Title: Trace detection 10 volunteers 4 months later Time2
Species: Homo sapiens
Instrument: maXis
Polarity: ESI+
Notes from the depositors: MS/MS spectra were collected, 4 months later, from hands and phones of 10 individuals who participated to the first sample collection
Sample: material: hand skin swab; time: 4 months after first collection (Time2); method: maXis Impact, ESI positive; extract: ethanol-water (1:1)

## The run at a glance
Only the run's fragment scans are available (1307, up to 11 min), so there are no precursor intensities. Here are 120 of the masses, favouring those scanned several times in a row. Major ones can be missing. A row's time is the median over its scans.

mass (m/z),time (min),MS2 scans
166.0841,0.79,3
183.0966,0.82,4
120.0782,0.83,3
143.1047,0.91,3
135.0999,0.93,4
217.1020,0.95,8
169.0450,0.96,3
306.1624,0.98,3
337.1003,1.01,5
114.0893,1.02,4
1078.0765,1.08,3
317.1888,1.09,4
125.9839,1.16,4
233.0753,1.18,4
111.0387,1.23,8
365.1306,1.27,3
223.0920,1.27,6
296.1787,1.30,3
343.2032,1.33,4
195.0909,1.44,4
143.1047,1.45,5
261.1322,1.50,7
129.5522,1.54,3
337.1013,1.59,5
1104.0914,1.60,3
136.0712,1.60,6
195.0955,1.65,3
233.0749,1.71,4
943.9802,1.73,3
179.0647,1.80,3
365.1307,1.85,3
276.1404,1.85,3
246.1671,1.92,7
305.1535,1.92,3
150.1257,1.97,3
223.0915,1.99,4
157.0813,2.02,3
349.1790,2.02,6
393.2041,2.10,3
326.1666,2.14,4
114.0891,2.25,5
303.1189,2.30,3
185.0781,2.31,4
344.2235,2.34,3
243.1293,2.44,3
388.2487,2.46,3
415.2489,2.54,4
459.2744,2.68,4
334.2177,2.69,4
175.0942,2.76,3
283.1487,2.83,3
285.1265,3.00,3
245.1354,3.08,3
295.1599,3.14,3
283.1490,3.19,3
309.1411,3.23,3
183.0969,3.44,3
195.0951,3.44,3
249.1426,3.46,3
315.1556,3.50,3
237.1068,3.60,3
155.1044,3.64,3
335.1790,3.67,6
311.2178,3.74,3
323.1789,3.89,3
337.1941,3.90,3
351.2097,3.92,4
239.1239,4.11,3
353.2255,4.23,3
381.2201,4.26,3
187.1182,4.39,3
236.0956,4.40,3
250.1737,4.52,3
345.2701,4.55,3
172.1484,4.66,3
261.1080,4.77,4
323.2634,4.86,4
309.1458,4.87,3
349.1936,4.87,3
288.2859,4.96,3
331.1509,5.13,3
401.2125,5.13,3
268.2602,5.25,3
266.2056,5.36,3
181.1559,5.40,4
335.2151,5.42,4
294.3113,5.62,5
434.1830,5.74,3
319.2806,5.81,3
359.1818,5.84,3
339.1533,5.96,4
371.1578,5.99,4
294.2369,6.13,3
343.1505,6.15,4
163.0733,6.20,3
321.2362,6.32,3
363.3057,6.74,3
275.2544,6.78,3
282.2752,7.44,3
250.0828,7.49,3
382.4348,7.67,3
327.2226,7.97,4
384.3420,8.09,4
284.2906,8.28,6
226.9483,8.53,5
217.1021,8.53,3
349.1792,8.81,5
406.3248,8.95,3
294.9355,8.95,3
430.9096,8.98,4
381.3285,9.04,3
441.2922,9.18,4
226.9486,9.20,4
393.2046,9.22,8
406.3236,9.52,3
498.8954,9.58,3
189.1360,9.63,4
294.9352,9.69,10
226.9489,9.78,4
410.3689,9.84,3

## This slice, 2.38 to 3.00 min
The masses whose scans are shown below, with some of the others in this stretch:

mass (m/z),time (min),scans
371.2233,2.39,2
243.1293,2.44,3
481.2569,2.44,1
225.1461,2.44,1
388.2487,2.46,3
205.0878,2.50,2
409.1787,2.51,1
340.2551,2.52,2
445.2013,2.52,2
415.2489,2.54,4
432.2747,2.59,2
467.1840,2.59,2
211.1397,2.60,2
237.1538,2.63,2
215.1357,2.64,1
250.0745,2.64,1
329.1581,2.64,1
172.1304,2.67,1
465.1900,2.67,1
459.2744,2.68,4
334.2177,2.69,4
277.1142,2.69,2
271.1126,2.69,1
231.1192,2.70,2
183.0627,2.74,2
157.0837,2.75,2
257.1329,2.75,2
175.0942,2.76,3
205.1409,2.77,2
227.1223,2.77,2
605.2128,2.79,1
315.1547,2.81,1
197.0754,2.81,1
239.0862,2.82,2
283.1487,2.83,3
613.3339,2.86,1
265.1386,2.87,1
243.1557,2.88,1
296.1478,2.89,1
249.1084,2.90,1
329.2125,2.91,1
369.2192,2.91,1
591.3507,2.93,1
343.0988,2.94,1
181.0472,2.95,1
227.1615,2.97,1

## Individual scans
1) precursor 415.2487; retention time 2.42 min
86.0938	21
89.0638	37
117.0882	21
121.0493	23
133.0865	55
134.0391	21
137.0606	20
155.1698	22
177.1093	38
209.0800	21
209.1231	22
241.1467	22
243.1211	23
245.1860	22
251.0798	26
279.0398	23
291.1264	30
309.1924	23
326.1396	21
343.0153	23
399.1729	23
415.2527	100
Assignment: The ion is C18H39O10+. A better scan would help confirm this. Some main peaks are unassigned, so the spectrum may be mixed.

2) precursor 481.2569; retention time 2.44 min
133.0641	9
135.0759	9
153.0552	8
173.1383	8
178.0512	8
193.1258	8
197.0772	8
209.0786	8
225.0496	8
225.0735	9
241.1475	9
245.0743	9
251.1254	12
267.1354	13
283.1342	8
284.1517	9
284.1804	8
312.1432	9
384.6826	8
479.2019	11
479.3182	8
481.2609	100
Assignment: Best ion formula, uncertain: C20H42NaO11+. This ion alone may not settle the call.

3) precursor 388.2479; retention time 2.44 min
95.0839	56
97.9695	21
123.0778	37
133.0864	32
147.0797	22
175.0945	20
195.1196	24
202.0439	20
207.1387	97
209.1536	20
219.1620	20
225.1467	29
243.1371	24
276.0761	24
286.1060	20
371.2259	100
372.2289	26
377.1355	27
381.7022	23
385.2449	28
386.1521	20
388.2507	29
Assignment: Best ion formula, uncertain: C16H38NO9+. A better scan would help confirm this.

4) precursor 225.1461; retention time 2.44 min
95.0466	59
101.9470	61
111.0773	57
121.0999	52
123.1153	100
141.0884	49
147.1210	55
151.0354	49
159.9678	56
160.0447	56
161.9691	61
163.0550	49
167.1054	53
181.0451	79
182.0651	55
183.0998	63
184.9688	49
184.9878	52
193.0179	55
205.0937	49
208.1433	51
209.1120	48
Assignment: Best ion formula, uncertain: C13H21O3+. A better scan would help confirm this. Some main peaks are unassigned, so the spectrum may be mixed.

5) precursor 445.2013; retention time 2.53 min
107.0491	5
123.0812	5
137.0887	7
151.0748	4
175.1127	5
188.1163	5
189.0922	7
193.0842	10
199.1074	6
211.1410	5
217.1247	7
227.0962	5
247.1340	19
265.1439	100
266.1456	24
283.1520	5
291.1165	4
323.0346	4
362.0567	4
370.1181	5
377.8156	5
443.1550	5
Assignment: C21H33O10+; most likely C21H32O10 as [M+H]+. No structure assigned. A better scan would help confirm this.
Candidates for C21H32O10 [M+H]+, with the chance of each: dihydrophaseic acid 4-O-glucoside, CC(C=CC1(O)C2(C)COC1(C)CC(OC1OC(CO)C(O)C(O)C1O)C2)=CC(=O)O 42%; other 58%
Annotated peaks: 107.0491 C7H7O+; 123.0812 C8H11O+; 151.0748 C9H11O2+; 175.1127 C12H15O+; 189.0922 C12H13O2+; 193.0842 C11H13O3+; 247.1340 C15H19O3+; 265.1439 C15H21O4+; 283.1520 C15H23O5+

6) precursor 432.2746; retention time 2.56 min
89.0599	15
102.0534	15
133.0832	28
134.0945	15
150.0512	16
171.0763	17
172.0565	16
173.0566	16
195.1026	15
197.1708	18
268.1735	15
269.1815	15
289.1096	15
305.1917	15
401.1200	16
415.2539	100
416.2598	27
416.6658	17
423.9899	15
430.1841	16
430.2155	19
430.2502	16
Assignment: Best ion formula, uncertain: C18H42NO10+. A better scan would help confirm this. Some main peaks are unassigned, so the spectrum may be mixed.

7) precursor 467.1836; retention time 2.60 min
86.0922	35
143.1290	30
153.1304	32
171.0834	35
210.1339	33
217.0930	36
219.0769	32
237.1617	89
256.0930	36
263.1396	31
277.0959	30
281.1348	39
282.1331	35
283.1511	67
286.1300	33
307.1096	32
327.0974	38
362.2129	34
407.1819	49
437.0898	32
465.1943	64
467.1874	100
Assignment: Appears at about the same time as scan 5, and together they fit one molecule, C21H32O10, as [M+H]+ there and [M+Na]+ here. So this ion is probably C21H32NaO10+.

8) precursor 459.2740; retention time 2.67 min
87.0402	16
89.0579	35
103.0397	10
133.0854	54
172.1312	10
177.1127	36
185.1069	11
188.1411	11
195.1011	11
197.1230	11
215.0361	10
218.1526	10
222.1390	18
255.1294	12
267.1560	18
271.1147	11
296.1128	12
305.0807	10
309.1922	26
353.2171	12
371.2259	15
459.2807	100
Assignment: Tentatively decaethylene glycol, OCCOCCOCCOCCOCCOCCOCCOCCOCCOCCO (C20H42O11, [M+H]+).
Candidates for C20H42O11 [M+H]+, with the chance of each: decaethylene glycol, OCCOCCOCCOCCOCCOCCOCCOCCOCCOCCO 53%; other 47%
Annotated peaks: 89.0579 C4H9O2+; 103.0397 C4H7O3+; 133.0854 C6H13O3+; 177.1127 C8H17O4+; 195.1011 C11H15O3+; 309.1922 C14H29O7+; 353.2171 C16H33O8+; 371.2259 C16H35O9+ (C4H8O2 lost); 459.2807 precursor

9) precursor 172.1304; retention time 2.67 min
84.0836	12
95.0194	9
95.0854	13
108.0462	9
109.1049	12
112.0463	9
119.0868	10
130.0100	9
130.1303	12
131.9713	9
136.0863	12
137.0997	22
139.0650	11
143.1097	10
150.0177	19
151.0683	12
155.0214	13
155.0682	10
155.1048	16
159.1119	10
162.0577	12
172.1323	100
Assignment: The ion is C9H18NO2+. A better scan would help confirm this.

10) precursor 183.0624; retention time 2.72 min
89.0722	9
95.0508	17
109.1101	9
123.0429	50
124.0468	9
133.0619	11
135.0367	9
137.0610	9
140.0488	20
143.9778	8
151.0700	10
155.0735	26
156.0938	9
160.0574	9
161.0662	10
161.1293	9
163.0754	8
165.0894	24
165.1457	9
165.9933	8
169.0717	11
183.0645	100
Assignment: The ion is C9H11O4+. A better scan would help confirm this.

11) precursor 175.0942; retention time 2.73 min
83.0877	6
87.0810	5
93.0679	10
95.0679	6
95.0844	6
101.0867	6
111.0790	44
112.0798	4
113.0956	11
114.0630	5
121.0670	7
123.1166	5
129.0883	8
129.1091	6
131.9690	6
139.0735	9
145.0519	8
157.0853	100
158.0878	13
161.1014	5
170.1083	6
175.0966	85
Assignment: Tentatively Suberic acid, O=C(O)CCCCCCC(=O)O (C8H14O4, [M+H]+).
Candidates for C8H14O4 [M+H]+, with the chance of each: Suberic acid, O=C(O)CCCCCCC(=O)O 57%; other 43%
Annotated peaks: 87.0810 C5H11O+ (C3H4O3 lost); 93.0679 C7H9+; 95.0844 C7H11+ (CH4O4 lost); 111.0790 C7H11O+ (CH2O2 + H2O lost); 113.0956 C7H13O+ (CH2O3 lost); 139.0735 C8H11O2+ (2 H2O lost); 157.0853 C8H13O3+ (H2O lost); 175.0966 precursor

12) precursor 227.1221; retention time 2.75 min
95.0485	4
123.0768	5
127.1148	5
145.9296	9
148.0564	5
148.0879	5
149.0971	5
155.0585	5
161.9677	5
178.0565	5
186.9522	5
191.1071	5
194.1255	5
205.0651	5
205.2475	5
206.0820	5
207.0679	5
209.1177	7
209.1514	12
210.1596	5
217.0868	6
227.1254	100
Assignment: The ion is C10H20NaO4+. This ion alone may not settle the call.

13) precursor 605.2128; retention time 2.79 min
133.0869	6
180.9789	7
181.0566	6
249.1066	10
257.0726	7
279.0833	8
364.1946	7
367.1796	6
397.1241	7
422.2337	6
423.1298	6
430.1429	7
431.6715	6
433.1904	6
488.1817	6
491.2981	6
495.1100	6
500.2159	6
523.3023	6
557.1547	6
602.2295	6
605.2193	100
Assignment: Best ion formula, uncertain: C28H38NaO13+. A better scan would help confirm this.
Annotated peaks: 133.0869 C6H13O3+; 249.1066 C12H18NaO4+; 397.1241 C20H22NaO7+; 433.1904 C16H33O13+; 605.2193 precursor

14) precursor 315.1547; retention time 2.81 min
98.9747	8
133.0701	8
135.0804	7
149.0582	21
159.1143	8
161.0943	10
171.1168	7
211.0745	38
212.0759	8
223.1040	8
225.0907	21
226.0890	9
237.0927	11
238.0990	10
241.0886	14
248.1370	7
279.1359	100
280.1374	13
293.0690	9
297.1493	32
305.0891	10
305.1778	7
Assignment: Best ion formula, uncertain: C19H23O4+. A better scan would help confirm this.
Annotated peaks: 135.0804 C9H11O+; 149.0582 C9H9O2+; 161.0943 C11H13O+; 171.1168 C13H15+; 211.0745 C14H11O2+; 225.0907 C15H13O2+ (C4H10O2 lost); 237.0927 C16H13O2+; 279.1359 C19H19O2+ (2 H2O lost); 297.1493 C19H21O3+ (H2O lost)

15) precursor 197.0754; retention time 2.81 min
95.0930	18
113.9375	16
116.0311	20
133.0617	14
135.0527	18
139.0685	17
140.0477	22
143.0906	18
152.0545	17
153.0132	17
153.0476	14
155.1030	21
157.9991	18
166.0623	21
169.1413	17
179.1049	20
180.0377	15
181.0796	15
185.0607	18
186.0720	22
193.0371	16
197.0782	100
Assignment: Appears at about the same time as scan 11, and the two masses fit one molecule, C8H14O4, as [M+H]+ there and [M+Na]+ here. The ion is then C8H14NaO4+.

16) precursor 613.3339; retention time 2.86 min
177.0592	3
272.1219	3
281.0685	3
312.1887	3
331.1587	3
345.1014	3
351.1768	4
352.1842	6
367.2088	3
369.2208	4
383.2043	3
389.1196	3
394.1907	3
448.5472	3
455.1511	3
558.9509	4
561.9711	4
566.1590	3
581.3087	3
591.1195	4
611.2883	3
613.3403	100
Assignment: Best ion formula, uncertain: C26H54NaO14+. This ion alone may not settle the call.

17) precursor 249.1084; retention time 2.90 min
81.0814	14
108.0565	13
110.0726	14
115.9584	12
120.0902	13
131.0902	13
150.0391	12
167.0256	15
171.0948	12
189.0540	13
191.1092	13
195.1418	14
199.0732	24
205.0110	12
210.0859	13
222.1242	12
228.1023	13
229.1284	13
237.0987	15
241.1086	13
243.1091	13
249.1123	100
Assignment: Best ion formula, uncertain: C14H17O4+. A better scan would help confirm this. Some main peaks are unassigned, so the spectrum may be mixed.

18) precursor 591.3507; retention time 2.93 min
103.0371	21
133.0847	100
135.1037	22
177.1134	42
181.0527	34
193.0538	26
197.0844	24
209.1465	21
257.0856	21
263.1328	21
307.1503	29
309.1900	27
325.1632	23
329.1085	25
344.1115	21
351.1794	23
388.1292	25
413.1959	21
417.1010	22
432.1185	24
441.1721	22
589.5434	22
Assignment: Best ion formula, uncertain: C26H55O14+. A better scan would help confirm this.

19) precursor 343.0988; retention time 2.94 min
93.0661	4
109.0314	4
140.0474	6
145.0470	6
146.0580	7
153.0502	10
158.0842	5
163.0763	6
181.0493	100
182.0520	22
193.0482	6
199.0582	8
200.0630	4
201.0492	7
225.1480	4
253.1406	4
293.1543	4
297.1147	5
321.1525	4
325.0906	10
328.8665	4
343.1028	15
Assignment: Best ion formula, uncertain: C15H19O9+. A better scan would help confirm this.
Annotated peaks: 163.0763 C10H11O2+; 181.0493 C9H9O4+; 193.0482 C10H9O4+; 199.0582 C9H11O5+; 325.0906 C15H17O8+ (H2O lost); 343.1028 precursor

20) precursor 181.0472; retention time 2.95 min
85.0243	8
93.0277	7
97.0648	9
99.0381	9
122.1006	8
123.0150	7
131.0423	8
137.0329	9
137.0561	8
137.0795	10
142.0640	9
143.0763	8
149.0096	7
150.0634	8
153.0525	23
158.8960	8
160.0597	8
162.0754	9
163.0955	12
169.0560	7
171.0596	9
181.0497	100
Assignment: Best ion formula, uncertain: C9H9O4+. A better scan would help confirm this.

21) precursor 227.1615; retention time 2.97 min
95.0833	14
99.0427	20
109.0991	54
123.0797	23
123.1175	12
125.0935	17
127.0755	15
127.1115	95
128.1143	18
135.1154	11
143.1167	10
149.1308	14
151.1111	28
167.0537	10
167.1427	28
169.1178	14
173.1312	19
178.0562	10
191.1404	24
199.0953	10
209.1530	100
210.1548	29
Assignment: C13H23O3+; most likely C13H22O3 as [M+H]+. No structure assigned. A better scan would help confirm this.
Annotated peaks: 99.0427 C5H7O2+; 123.0797 C8H11O+; 123.1175 C9H15+; 127.0755 C7H11O2+; 127.1115 C8H15O+; 135.1154 C10H15+ (C3H8O3 lost); 149.1308 C11H17+ (C2H6O3 lost); 151.1111 C10H15O+ (C3H8O2 lost); 167.1427 C11H19O+ (C2H4O2 lost); 173.1312 C13H17+ (3 H2O lost); 209.1530 C13H21O2+ (H2O lost)

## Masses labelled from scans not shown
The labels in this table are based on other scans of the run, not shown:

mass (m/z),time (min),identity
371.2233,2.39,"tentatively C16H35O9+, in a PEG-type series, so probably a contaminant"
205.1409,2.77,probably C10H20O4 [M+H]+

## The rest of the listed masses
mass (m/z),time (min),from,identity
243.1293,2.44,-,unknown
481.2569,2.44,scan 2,"tentatively C20H42NaO11+, in a PEG-type series, so probably a contaminant"
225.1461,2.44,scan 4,tentatively C13H21O3+ (the spectrum may be mixed)
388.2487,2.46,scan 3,tentatively C16H38NO9+
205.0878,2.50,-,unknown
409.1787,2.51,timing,probably [M+H-2H2O]+ of the molecule that gives 445.2013 (C21H32O10)
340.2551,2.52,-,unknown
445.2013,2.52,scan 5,probably C21H32O10 [M+H]+
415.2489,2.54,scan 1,"probably C18H39O10+ (the spectrum may be mixed), in a PEG-type series, so probably a contaminant"
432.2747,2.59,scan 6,tentatively C18H42NO10+ (the spectrum may be mixed)
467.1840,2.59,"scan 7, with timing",probably [M+Na]+ of the molecule that gives 445.2013 (C21H32O10)
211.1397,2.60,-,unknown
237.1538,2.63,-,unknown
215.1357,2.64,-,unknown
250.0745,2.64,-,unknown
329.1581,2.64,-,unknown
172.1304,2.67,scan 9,probably C9H18NO2+
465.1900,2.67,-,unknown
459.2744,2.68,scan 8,"tentatively decaethylene glycol, C20H42O11 [M+H]+, usually a lab contaminant"
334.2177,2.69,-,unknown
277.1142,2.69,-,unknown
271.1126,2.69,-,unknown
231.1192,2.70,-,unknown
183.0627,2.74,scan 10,probably C9H11O4+
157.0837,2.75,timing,probably [M+H-H2O]+ of the molecule that gives 175.0942 (tentatively Suberic acid)
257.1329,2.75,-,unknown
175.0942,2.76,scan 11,"tentatively Suberic acid, C8H14O4 [M+H]+"
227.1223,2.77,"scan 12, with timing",probably [M+Na]+ of the molecule that gives 205.1409 (C10H20O4)
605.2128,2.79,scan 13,tentatively C28H38NaO13+
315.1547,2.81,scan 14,tentatively C19H23O4+
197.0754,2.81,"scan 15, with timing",probably [M+Na]+ of the molecule that gives 175.0942 (tentatively Suberic acid)
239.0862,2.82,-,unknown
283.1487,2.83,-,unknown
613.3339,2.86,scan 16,tentatively C26H54NaO14+
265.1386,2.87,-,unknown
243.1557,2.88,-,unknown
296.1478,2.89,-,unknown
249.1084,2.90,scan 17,tentatively C14H17O4+ (the spectrum may be mixed)
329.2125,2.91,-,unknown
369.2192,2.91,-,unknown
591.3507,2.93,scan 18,tentatively C26H55O14+
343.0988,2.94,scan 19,tentatively C15H19O9+
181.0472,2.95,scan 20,tentatively C9H9O4+
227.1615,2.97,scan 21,probably C13H22O3 [M+H]+

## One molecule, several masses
- At 2.52 min, 3 masses probably come from one molecule, C21H32O10: 445.2013 [M+H]+, 467.1840 [M+Na]+ and 409.1787 [M+H-2H2O]+.
- At 2.76 min, 3 masses probably come from one molecule, tentatively Suberic acid (C8H14O4): 175.0942 [M+H]+, 197.0754 [M+Na]+ and 157.0837 [M+H-H2O]+.
- At 2.77 min, 2 masses probably come from one molecule, C10H20O4: 205.1409 [M+H]+ and 227.1223 [M+Na]+.